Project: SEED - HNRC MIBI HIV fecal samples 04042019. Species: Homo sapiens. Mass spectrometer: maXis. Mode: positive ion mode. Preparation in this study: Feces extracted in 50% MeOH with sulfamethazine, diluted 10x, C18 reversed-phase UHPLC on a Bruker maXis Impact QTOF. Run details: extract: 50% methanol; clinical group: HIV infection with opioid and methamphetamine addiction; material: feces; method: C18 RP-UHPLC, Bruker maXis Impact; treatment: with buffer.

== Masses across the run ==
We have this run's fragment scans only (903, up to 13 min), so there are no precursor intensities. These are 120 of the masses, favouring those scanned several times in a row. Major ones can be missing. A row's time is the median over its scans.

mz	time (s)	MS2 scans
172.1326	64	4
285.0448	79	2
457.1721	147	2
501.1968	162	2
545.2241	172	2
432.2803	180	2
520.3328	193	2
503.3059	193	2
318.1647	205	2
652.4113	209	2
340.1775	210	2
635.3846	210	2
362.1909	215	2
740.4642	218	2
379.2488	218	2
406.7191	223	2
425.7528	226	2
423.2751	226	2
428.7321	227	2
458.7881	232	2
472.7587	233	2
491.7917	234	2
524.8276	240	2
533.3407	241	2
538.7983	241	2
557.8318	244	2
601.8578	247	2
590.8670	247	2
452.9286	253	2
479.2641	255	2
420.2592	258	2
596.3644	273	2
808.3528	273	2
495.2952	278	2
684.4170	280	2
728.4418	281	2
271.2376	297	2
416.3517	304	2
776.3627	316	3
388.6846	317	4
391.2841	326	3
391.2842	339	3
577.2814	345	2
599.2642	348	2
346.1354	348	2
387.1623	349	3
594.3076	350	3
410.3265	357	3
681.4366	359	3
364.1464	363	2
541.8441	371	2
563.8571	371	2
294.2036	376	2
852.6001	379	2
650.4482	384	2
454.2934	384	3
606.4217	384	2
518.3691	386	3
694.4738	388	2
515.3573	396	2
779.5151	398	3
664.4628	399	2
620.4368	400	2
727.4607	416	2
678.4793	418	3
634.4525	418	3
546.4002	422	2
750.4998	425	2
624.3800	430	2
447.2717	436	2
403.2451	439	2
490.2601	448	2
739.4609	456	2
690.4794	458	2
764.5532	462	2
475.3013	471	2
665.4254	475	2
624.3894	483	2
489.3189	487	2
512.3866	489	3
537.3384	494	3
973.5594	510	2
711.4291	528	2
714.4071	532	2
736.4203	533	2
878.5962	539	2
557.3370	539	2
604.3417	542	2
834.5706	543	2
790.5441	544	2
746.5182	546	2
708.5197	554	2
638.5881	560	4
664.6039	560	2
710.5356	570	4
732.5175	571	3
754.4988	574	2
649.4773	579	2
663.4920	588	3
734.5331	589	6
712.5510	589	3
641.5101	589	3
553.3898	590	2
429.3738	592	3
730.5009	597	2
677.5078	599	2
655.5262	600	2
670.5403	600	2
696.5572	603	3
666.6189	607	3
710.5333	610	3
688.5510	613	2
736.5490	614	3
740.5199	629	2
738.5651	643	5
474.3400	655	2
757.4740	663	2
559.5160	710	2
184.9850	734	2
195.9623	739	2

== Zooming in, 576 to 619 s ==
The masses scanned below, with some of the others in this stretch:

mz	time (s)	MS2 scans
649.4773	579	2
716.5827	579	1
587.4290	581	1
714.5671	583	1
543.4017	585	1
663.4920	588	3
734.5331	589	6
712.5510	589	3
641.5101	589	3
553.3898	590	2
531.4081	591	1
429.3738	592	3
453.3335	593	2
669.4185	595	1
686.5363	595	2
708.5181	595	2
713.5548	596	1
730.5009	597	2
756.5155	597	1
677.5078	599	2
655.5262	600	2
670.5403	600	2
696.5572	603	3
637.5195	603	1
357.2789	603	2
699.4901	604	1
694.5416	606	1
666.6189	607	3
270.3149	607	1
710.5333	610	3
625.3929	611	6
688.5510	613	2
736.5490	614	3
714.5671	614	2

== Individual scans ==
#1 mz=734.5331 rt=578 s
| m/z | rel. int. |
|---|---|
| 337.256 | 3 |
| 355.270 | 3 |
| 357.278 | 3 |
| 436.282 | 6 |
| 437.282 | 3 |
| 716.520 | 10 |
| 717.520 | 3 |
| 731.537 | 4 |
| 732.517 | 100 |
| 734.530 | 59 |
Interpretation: Best ion formula, uncertain: C44H73NNaO6+. A better scan would help confirm this.

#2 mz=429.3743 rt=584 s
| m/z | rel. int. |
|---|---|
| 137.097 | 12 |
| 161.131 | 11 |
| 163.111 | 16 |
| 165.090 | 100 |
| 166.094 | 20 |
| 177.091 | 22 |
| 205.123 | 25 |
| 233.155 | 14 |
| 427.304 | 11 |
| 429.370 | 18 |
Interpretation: The ion is C29H49O2+. A better scan would help confirm this. Estimated probability 0.91.
Fragment ions:
- 163.111 = C11H15O+
- 165.090 = C10H13O2+
- 177.091 = C11H13O2+
- 205.123 = C13H17O2+
- 429.370 = C29H49O2+ precursor

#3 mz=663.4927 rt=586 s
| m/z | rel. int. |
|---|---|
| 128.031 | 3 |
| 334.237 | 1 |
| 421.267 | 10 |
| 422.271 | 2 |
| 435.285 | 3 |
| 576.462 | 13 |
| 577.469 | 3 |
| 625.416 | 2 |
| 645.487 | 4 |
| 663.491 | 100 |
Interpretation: [M+Na]+ of C36H68N2O7; a weak lead is Topostin D (D640), CCCCCCCCCCCCCC(CC(=O)NCC(=O)NC(CO)C(=O)O)OC(=O)CCCCCCCCCCCC(C)C or something close to it. Estimated probability 0.52. Class: Carboxylic acids and derivatives.
Fragment ions:
- 128.031 = C3H7NNaO3+
- 334.237 = C20H32NO3+
- 421.267 = C21H38N2NaO5+
- 576.462 = C35H62NO5+
- 663.491 = C36H68N2NaO7+ precursor

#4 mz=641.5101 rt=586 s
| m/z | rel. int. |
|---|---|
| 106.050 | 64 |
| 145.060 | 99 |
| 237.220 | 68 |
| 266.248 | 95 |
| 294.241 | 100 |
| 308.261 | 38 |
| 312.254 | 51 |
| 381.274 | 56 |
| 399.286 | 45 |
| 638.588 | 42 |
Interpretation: Appears at about the same time as scan 3, and the two masses fit one molecule, C36H68N2O7, as [M+Na]+ there and [M+H]+ here. So this ion is probably C36H69N2O7+.
Candidates for C36H68N2O7 [M+H]+, with the chance of each:
- CC(C)CCCCCCCCCCCC(=O)OC(CCCCCCCCCCC(C)C)CC(=O)NCC(=O)NC(CO)C(=O)O (0.09)
- Topostin D (D640), CCCCCCCCCCCCCC(CC(=O)NCC(=O)NC(CO)C(=O)O)OC(=O)CCCCCCCCCCCC(C)C (0.09)
- NAGlySer 15:0/16:0, CCCCCCCCCCCCCCC(=O)OC(CCCCCCCC)CCCCCCC(=O)NCC(=O)NC(CO)C(=O)O (0.05)
- something else (0.77)
Fragment ions:
- 106.050 = C3H8NO3+
- 145.060 = C5H9N2O3+
- 237.220 = C16H29O+
- 266.248 = C17H32NO+
- 294.241 = C18H32NO2+
- 312.254 = C21H32N2+•
- 381.274 = C21H37N2O4+
- 399.286 = C21H39N2O5+

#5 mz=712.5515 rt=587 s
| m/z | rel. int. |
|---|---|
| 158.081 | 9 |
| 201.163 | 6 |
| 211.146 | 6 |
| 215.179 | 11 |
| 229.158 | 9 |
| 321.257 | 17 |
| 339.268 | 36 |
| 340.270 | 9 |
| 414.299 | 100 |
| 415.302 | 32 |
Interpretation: [M+H]+ of C44H73NO6; a weak lead is CCCCCC=CCC=CCCCCCCCC(=O)OC1CCC2(C)C(CCC3C2CC(O)C2(C)C(C(C)CCC(=O)NCC(=O)O)CCC32)C1 or something close to it. Estimated probability 0.59. Class: Steroids and steroid derivatives.
Fragment ions:
- 158.081 = C7H12NO3+
- 201.163 = C15H21+
- 215.179 = C16H23+
- 229.158 = C16H21O+
- 321.257 = C24H33+
- 339.268 = C24H35O+
- 414.299 = C26H40NO3+

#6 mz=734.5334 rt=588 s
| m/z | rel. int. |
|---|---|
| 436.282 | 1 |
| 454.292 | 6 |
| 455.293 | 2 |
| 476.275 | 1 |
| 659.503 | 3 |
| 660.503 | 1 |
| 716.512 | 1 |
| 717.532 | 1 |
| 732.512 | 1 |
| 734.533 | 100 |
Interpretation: Appears at about the same time as scan 5, and the two masses fit one molecule, C44H73NO6, as [M+H]+ there and [M+Na]+ here. So this ion is probably C44H73NNaO6+.
Candidates for C44H73NO6 [M+Na]+, with the chance of each:
- CCCCCC=CCC=CCCCCCCCC(=O)OC1CCC2(C)C(CCC3C2CC(O)C2(C)C(C(C)CCC(=O)NCC(=O)O)CCC32)C1 (0.48)
- CCCCCC=CCC=CCCCCCCCC(=O)OC1CCC2(C)C(C1)CC(O)C1C2CCC2(C)C(C(C)CCC(=O)NCC(=O)O)CCC12 (in silico) (0.07)
- something else (0.45)
Fragment ions:
- 476.275 = C28H39NNaO4+
- 659.503 = C44H67O4+
- 734.533 = C44H73NNaO6+ precursor

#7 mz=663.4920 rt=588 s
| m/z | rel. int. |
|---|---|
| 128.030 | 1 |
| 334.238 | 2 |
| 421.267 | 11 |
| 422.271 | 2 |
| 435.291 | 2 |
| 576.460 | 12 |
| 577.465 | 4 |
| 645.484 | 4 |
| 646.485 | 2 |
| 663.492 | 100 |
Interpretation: [M+Na]+ of C36H68N2O7; a weak lead is Topostin D (D640), CCCCCCCCCCCCCC(CC(=O)NCC(=O)NC(CO)C(=O)O)OC(=O)CCCCCCCCCCCC(C)C or something close to it. Estimated probability 0.52.
Fragment ions:
- 421.267 = C21H38N2NaO5+
- 663.492 = C36H68N2NaO7+ precursor

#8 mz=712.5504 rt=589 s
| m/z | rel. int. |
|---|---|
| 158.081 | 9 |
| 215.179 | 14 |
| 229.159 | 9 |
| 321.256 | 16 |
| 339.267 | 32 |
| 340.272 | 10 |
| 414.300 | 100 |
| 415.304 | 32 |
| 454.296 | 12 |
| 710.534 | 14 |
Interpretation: [M+H]+ of C44H73NO6; a weak lead is CCCCCC=CCC=CCCCCCCCC(=O)OC1CCC2(C)C(CCC3C2CC(O)C2(C)C(C(C)CCC(=O)NCC(=O)O)CCC32)C1 or something close to it. Estimated probability 0.59.
Fragment ions:
- 158.081 = C7H12NO3+
- 215.179 = C16H23+
- 229.159 = C16H21O+
- 321.256 = C24H33+
- 339.267 = C24H35O+
- 414.300 = C26H40NO3+
- 454.296 = C28H40NO4+

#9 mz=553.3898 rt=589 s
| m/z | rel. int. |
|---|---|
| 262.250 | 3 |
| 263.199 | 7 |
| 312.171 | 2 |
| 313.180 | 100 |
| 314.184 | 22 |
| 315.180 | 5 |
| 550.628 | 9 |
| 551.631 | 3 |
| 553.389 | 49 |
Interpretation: Likely formula C30H58O5S ([M+Na]+, ion C30H58NaO5S+). Estimated probability 0.70.
Candidates for C30H58O5S [M+Na]+, with the chance of each:
- Didodecyl 3,3'-sulphinylbispropionate, CCCCCCCCCCCCOC(=O)CC[S+]([O-])CCC(=O)OCCCCCCCCCCCC (0.37)
- something else (0.63)
Fragment ions:
- 263.199 = C17H27O2+
- 313.180 = C15H30NaO3S+
- 553.389 = C30H58NaO5S+ precursor

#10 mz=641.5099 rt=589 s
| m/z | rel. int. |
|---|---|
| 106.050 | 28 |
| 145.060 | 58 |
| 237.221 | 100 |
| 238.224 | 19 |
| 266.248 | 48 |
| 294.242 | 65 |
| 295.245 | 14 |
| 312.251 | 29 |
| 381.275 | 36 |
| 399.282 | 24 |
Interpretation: Appears at about the same time as scan 3, and the two masses fit one molecule, C36H68N2O7, as [M+Na]+ there and [M+H]+ here. That would make the ion C36H69N2O7+.
Candidates for C36H68N2O7 [M+H]+, with the chance of each:
- Topostin D (D640), CCCCCCCCCCCCCC(CC(=O)NCC(=O)NC(CO)C(=O)O)OC(=O)CCCCCCCCCCCC(C)C (0.21)
- CC(C)CCCCCCCCCCCC(=O)OC(CCCCCCCCCCC(C)C)CC(=O)NCC(=O)NC(CO)C(=O)O (0.20)
- NAGlySer 15:0/16:0, CCCCCCCCCCCCCCC(=O)OC(CCCCCCCC)CCCCCCC(=O)NCC(=O)NC(CO)C(=O)O (0.13)
- something else (0.46)
Fragment ions:
- 106.050 = C3H8NO3+
- 145.060 = C5H9N2O3+
- 237.221 = C16H29O+
- 266.248 = C17H32NO+
- 294.242 = C18H32NO2+
- 312.251 = C18H34NO3+
- 381.275 = C21H37N2O4+

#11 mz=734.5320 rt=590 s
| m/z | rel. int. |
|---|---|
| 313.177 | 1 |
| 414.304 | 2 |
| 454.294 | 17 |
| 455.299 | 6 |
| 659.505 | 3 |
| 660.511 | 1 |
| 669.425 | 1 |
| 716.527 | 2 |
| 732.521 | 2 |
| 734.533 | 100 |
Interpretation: Comes out with scan 5, and the two masses fit one molecule, C44H73NO6, as [M+H]+ there and [M+Na]+ here. [M+Na]+ of C44H73NO6; a weak lead is CCCCCC=CCC=CCCCCCCCC(=O)OC1CCC2(C)C(CCC3C2CC(O)C2(C)C(C(C)CCC(=O)NCC(=O)O)CCC32)C1 or something close to it. Estimated probability 0.63.
Fragment ions:
- 313.177 = C18H26NaO3+
- 659.505 = C44H67O4+
- 734.533 = C44H73NNaO6+ precursor

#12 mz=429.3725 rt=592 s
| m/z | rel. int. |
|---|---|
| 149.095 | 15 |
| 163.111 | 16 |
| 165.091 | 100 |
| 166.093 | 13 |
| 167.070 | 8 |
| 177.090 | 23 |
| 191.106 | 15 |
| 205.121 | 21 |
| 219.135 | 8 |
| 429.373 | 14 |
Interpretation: Likely formula C29H48O2 ([M+H]+, ion C29H49O2+). Estimated probability 0.71.
Fragment ions:
- 149.095 = C10H13O+
- 163.111 = C11H15O+
- 165.091 = C10H13O2+
- 177.090 = C11H13O2+
- 191.106 = C12H15O2+
- 205.121 = C13H17O2+
- 429.373 = C29H49O2+ precursor

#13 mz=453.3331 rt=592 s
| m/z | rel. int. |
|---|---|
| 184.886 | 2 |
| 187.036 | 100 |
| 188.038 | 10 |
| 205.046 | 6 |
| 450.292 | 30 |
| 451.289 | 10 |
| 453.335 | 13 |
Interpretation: Tentative formulas, best first: C23H50O6P+, score 0.16. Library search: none.

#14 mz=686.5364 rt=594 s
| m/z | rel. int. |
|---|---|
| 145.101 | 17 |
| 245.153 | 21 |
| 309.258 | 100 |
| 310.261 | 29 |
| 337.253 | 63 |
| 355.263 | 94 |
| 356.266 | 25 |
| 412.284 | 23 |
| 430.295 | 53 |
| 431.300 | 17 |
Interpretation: Likely formula C42H71NO6 ([M+H]+, ion C42H72NO6+). Estimated probability 0.98.
Candidates for C42H71NO6 [M+H]+, with the chance of each:
- CCCCCCCCCCCCCCCC(=O)OC1CCC2(C)C(CCC3C2CC(=O)C2(C)C(C(C)CCC(=O)NCC(=O)O)CCC32)C1 (in silico) (0.18)
- something else (0.82)
Fragment ions:
- 145.101 = C11H13+
- 245.153 = C16H21O2+
- 309.258 = C23H33+
- 337.253 = C24H33O+
- 355.263 = C24H35O2+
- 412.284 = C26H38NO3+
- 430.295 = C26H40NO4+

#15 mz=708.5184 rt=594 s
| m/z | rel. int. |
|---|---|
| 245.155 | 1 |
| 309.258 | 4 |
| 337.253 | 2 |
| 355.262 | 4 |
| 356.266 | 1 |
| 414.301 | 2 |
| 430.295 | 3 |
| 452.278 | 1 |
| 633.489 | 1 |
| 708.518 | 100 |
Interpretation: Elutes with scan 14, and together they fit one molecule, C42H71NO6, as [M+H]+ there and [M+Na]+ here. So this ion is probably C42H71NNaO6+.
Fragment ions:
- 309.258 = C23H33+
- 337.253 = C24H33O+
- 355.262 = C24H35O2+
- 414.301 = C26H40NO3+
- 430.295 = C26H40NO4+
- 633.489 = C42H65O4+
- 708.518 = C42H71NNaO6+ precursor

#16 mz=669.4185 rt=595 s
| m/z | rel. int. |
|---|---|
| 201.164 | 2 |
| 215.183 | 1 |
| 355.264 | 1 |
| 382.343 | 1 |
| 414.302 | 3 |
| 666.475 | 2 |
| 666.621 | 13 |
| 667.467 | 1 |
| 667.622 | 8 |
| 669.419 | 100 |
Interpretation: The ion is C34H62NaO11+. This ion alone may not settle the call.

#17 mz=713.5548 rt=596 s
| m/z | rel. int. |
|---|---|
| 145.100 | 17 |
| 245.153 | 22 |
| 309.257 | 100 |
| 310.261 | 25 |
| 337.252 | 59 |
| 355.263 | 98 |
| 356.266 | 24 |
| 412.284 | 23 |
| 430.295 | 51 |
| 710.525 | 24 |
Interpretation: Small ions: 145.100 C11H13+. No confident formula. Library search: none.

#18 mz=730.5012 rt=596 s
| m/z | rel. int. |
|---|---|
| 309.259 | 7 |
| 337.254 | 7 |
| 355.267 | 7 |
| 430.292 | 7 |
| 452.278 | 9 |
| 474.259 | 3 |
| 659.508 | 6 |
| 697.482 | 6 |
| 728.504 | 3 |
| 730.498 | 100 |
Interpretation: Appears at about the same time as scan 14, and together they fit one molecule, C42H71NO6, as [M+H]+ there and [M+2Na-H]+ here. Going by this scan only: Best ion formula, uncertain: C39H73NO9P+.

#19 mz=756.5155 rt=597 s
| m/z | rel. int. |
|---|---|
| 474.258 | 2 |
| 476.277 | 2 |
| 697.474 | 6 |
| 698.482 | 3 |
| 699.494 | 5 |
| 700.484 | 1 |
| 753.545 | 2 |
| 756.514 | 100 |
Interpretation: Tentative formulas, best first: C39H76NNaO9P+, score 0.26. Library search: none.

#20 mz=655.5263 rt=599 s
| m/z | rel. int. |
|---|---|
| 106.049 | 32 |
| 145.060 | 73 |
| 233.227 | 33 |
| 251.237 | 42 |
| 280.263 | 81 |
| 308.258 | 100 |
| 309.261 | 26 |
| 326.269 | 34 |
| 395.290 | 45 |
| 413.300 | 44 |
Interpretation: Likely formula C37H70N2O7 ([M+H]+, ion C37H71N2O7+). Estimated probability 1.00.
Candidates for C37H70N2O7 [M+H]+, with the chance of each:
- CC(C)CCCCCCCCCCCC(=O)OC(CCCCCCCCCCCC(C)C)CC(=O)NCC(=O)NC(CO)C(=O)O (0.49)
- NAGlySer 15:0/17:0, CCCCCCCCCCCCCCC(=O)OC(CCCCCCCC)CCCCCCCC(=O)NCC(=O)NC(CO)C(=O)O (0.05)
- something else (0.46)
Fragment ions:
- 106.049 = C3H8NO3+
- 145.060 = C5H9N2O3+
- 233.227 = C17H29+
- 251.237 = C17H31O+
- 280.263 = C18H34NO+
- 308.258 = C19H34NO2+
- 326.269 = C19H36NO3+
- 395.290 = C22H39N2O4+
- 413.300 = C22H41N2O5+

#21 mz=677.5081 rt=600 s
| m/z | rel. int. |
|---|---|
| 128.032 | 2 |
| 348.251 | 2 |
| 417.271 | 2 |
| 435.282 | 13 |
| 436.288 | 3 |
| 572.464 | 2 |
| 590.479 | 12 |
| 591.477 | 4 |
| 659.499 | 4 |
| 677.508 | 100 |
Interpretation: Elutes with scan 20, and together they fit one molecule, C37H70N2O7, as [M+H]+ there and [M+Na]+ here. So this ion is probably C37H70N2NaO7+.
Candidates for C37H70N2O7 [M+Na]+, with the chance of each:
- CC(C)CCCCCCCCCCCC(=O)OC(CCCCCCCCCCCC(C)C)CC(=O)NCC(=O)NC(CO)C(=O)O (0.48)
- NAGlySer 15:0/17:0, CCCCCCCCCCCCCCC(=O)OC(CCCCCCCC)CCCCCCCC(=O)NCC(=O)NC(CO)C(=O)O (0.07)
- CCCC(C)CCCCCCCCCC(CC(=O)NCC(=O)NC(CO)C(=O)O)OC(=O)CCCCCCCCCCCC(C)C (0.05)
- something else (0.40)
Fragment ions:
- 128.032 = C3H7NNaO3+
- 417.271 = C22H38N2NaO4+
- 435.282 = C22H40N2NaO5+
- 590.479 = C36H64NO5+

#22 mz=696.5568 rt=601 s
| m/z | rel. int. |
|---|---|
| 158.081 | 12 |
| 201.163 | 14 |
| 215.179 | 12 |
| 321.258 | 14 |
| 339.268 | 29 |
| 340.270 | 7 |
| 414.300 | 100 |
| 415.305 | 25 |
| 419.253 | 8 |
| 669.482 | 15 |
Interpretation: Best ion formula, uncertain: C44H74NO5+. Estimated probability 0.76.
Fragment ions:
- 158.081 = C7H12NO3+
- 201.163 = C15H21+
- 215.179 = C16H23+
- 321.258 = C24H33+
- 339.268 = C24H35O+
- 414.300 = C26H40NO3+

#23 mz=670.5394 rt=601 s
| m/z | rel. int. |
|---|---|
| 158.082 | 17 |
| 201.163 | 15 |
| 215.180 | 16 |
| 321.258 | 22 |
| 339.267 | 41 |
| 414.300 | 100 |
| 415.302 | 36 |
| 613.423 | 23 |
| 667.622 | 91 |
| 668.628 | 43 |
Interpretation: The ion is C42H72NO5+. A better scan would help confirm this.

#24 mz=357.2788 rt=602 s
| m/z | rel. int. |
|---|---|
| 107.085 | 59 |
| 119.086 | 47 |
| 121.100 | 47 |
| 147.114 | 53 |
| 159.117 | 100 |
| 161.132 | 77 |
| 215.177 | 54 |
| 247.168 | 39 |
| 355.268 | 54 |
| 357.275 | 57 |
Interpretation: Small ions: 161.132 C12H17+, 121.100 C9H13+, 119.086 C9H11+, 107.085 C8H11+. No confident formula. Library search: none.

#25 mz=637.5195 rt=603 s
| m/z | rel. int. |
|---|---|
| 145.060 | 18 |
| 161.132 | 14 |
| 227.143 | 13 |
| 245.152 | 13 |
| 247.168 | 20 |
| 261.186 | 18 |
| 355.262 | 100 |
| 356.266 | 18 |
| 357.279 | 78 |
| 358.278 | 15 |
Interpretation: Likely CCCCCC=CCC=CCCCCCCCC(=O)OC1CCC2(C)C(CCC3C2CC(O)C2(C)C(C(C)CCC(=O)O)CCC32)C1 or a close isomer (C42H70O5, [M+H-H2O]+). A better scan would help confirm this. Estimated probability 0.85.
Candidates for C42H70O5 [M+H-H2O]+, with the chance of each:
- CCCCCC=CCC=CCCCCCCCC(=O)OC1CCC2(C)C(CCC3C2CC(O)C2(C)C(C(C)CCC(=O)O)CCC32)C1 (0.29)
- CCCCCC=CCC=CCCCCCCCC(=O)OC1CCC2(C)C(C1)CC(O)C1C2CCC2(C)C(C(C)CCC(=O)O)CCC12 (in silico) (0.06)
- something else (0.65)
Fragment ions:
- 161.132 = C12H17+
- 227.143 = C16H19O+
- 245.152 = C16H21O2+
- 247.168 = C16H23O2+
- 355.262 = C24H35O2+
- 357.279 = C24H37O2+

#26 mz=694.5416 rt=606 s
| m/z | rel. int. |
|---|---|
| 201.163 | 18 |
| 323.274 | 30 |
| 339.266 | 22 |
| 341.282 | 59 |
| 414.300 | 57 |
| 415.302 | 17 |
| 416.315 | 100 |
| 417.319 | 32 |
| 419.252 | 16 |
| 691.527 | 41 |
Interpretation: Likely formula C44H71NO5 ([M+H]+, ion C44H72NO5+). Estimated probability 0.83. Class: Steroids and steroid derivatives.
Candidates for C44H71NO5 [M+H]+, with the chance of each:
- CCC=CCC=CCC=CCCCCCCCC(=O)OC1CCC2(C)C(CCC3C2CCC2(C)C(C(C)CCC(=O)NCC(=O)O)CCC32)C1 (0.52)
- something else (0.48)
Fragment ions:
- 201.163 = C15H21+
- 339.266 = C24H35O+
- 341.282 = C24H37O+
- 414.300 = C26H40NO3+
- 416.315 = C26H42NO3+

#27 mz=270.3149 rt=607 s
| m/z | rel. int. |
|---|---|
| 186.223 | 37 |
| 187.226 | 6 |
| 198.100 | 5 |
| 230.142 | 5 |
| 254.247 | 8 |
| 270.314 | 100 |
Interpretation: Best ion formula, uncertain: C18H40N+.

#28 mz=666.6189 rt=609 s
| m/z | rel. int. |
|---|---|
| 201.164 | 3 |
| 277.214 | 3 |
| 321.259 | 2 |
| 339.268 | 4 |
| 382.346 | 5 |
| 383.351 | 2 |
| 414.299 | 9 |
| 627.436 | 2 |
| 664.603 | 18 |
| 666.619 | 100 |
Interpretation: Best ion formula, uncertain: C45H80NO2+.

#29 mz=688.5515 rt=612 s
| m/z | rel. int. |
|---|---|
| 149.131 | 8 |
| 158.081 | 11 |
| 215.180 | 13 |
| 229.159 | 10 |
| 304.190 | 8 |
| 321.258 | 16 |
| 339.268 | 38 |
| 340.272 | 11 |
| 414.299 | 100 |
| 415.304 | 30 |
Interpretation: Likely formula C42H73NO6 ([M+H]+, ion C42H74NO6+). Estimated probability 0.96.
Candidates for C42H73NO6 [M+H]+, with the chance of each:
- CCCCCCCCCCCCCCCC(=O)OC1CCC2(C)C(CCC3C2CC(O)C2(C)C(C(C)CCC(=O)NCC(=O)O)CCC32)C1 (0.45)
- something else (0.55)
Fragment ions:
- 149.131 = C11H17+
- 158.081 = C7H12NO3+
- 215.180 = C16H23+
- 304.190 = C18H26NO3+
- 321.258 = C24H33+
- 339.268 = C24H35O+
- 414.299 = C26H40NO3+

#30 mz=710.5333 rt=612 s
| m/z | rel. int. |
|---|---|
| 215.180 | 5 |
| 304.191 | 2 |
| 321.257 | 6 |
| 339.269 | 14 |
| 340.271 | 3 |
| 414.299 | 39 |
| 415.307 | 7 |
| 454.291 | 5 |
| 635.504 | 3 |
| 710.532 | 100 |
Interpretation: Elutes with scan 29, and together they fit one molecule, C42H73NO6, as [M+H]+ there and [M+Na]+ here. So this ion is probably C42H73NNaO6+.
Fragment ions:
- 215.180 = C16H23+
- 304.191 = C18H26NO3+
- 321.257 = C24H33+
- 339.269 = C24H35O+
- 414.299 = C26H40NO3+
- 415.307 = C26H41NO3+•
- 454.291 = C26H41NNaO4+
- 635.504 = C42H67O4+
- 710.532 = C42H73NNaO6+ precursor

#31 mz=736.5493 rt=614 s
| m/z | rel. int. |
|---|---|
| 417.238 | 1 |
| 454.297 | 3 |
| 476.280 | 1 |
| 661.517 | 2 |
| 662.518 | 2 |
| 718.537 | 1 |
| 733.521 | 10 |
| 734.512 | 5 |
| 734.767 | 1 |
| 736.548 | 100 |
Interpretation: Best ion formula, uncertain: C44H75NNaO6+. A better scan would help confirm this.

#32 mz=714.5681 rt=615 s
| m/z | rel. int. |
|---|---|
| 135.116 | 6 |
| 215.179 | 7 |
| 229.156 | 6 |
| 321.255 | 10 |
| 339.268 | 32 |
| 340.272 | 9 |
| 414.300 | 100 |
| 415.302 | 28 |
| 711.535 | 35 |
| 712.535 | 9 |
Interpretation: Likely formula C44H75NO6 ([M+H]+, ion C44H76NO6+). Estimated probability 0.92. Class: Steroids and steroid derivatives.
Candidates for C44H75NO6 [M+H]+, with the chance of each:
- CCCCCCCCC=CCCCCCCCC(=O)OC1CCC2(C)C(CCC3C2CC(O)C2(C)C(C(C)CCC(=O)NCC(=O)O)CCC32)C1 (in silico) (0.14)
- something else (0.86)
Fragment ions:
- 135.116 = C10H15+
- 215.179 = C16H23+
- 321.255 = C24H33+
- 339.268 = C24H35O+
- 414.300 = C26H40NO3+

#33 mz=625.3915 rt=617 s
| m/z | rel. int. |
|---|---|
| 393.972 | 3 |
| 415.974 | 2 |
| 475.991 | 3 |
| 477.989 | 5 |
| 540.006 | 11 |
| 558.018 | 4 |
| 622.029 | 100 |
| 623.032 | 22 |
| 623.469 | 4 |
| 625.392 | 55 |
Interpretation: Best ion formula, uncertain: C32H58NaO10+. This ion alone may not settle the call. Some main peaks are unassigned, so the spectrum may be mixed.

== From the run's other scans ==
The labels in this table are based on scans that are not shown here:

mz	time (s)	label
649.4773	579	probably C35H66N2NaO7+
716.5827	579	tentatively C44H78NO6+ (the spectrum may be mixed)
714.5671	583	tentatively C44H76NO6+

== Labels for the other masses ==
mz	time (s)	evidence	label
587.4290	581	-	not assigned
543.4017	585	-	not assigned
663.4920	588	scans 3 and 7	tentatively Topostin D (D640) or an isomer, C36H68N2O7 [M+Na]+
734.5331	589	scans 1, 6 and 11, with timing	probably [M+Na]+ of the molecule that gives 712.5510 (C44H73NO6)
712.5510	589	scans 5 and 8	tentatively CCCCCC=CCC=CCCCCCCCC(=O)OC1CCC2(C)C(CCC3C2CC(O)C2(C)C(C(C)CCC(=O)NCC(=O)O)CCC32)C1 or an isomer, C44H73NO6 [M+H]+
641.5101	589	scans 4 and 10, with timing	probably [M+H]+ of the molecule that gives 663.4920 (tentatively Topostin D (D640) or an isomer)
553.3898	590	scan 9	probably C30H58O5S [M+Na]+
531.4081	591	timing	probably [M+H]+ of the molecule that gives 553.3898 (C30H58O5S)
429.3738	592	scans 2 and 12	probably C29H48O2 [M+H]+
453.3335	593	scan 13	not assigned
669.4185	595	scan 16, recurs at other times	probably C34H62NaO11+ (perhaps background, or a peak's tail)
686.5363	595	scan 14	probably C42H71NO6 [M+H]+
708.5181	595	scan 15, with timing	probably [M+Na]+ of the molecule that gives 686.5363 (C42H71NO6)
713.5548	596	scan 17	not assigned
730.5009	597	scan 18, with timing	tentatively C39H73NO9P+, though it may just be [M+2Na-H]+ of the molecule that gives 686.5363 (C42H71NO6)
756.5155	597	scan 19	not assigned
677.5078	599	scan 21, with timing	probably [M+Na]+ of the molecule that gives 655.5262 (C37H70N2O7)
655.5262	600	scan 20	probably C37H70N2O7 [M+H]+
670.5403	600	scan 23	probably C42H72NO5+
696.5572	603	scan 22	tentatively C44H74NO5+
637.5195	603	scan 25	likely CCCCCC=CCC=CCCCCCCCC(=O)OC1CCC2(C)C(CCC3C2CC(O)C2(C)C(C(C)CCC(=O)O)CCC32)C1 or an isomer, C42H70O5 [M+H-H2O]+
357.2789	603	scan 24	not assigned
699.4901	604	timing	probably [M+2Na-H]+ of the molecule that gives 655.5262 (C37H70N2O7)
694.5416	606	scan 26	probably C44H71NO5 [M+H]+
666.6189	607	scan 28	tentatively C45H80NO2+
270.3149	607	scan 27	tentatively C18H40N+
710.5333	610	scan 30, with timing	probably [M+Na]+ of the molecule that gives 688.5510 (C42H73NO6)
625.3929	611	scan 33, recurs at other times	tentatively C32H58NaO10+ (the spectrum may be mixed) (perhaps background, or a peak's tail)
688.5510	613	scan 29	probably C42H73NO6 [M+H]+
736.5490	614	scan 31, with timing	probably [M+Na]+ of the molecule that gives 714.5671 (C44H75NO6)
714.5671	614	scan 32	probably C44H75NO6 [M+H]+

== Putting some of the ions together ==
- At 588 s, 2 masses probably come from one molecule, tentatively Topostin D (D640) or an isomer (C36H68N2O7): 663.4920 [M+Na]+ and 641.5101 [M+H]+.
- At 589 s, 2 masses probably come from one molecule, tentatively CCCCCC=CCC=CCCCCCCCC(=O)OC1CCC2(C)C(CCC3C2CC(O)C2(C)C(C(C)CCC(=O)NCC(=O)O)CCC32)C1 or an isomer (C44H73NO6): 712.5510 [M+H]+ and 734.5331 [M+Na]+.
- At 590 s, 2 masses probably come from one molecule, C30H58O5S: 553.3898 [M+Na]+ and 531.4081 [M+H]+.
- At 595 s, 2 masses probably come from one molecule, C42H71NO6: 686.5363 [M+H]+ and 708.5181 [M+Na]+.
- At 600 s, 3 masses probably come from one molecule, C37H70N2O7: 655.5262 [M+H]+, 677.5078 [M+Na]+ and 699.4901 [M+2Na-H]+.
- At 613 s, 2 masses probably come from one molecule, C42H73NO6: 688.5510 [M+H]+ and 710.5333 [M+Na]+.
- At 614 s, 2 masses probably come from one molecule, C44H75NO6: 714.5671 [M+H]+ and 736.5490 [M+Na]+.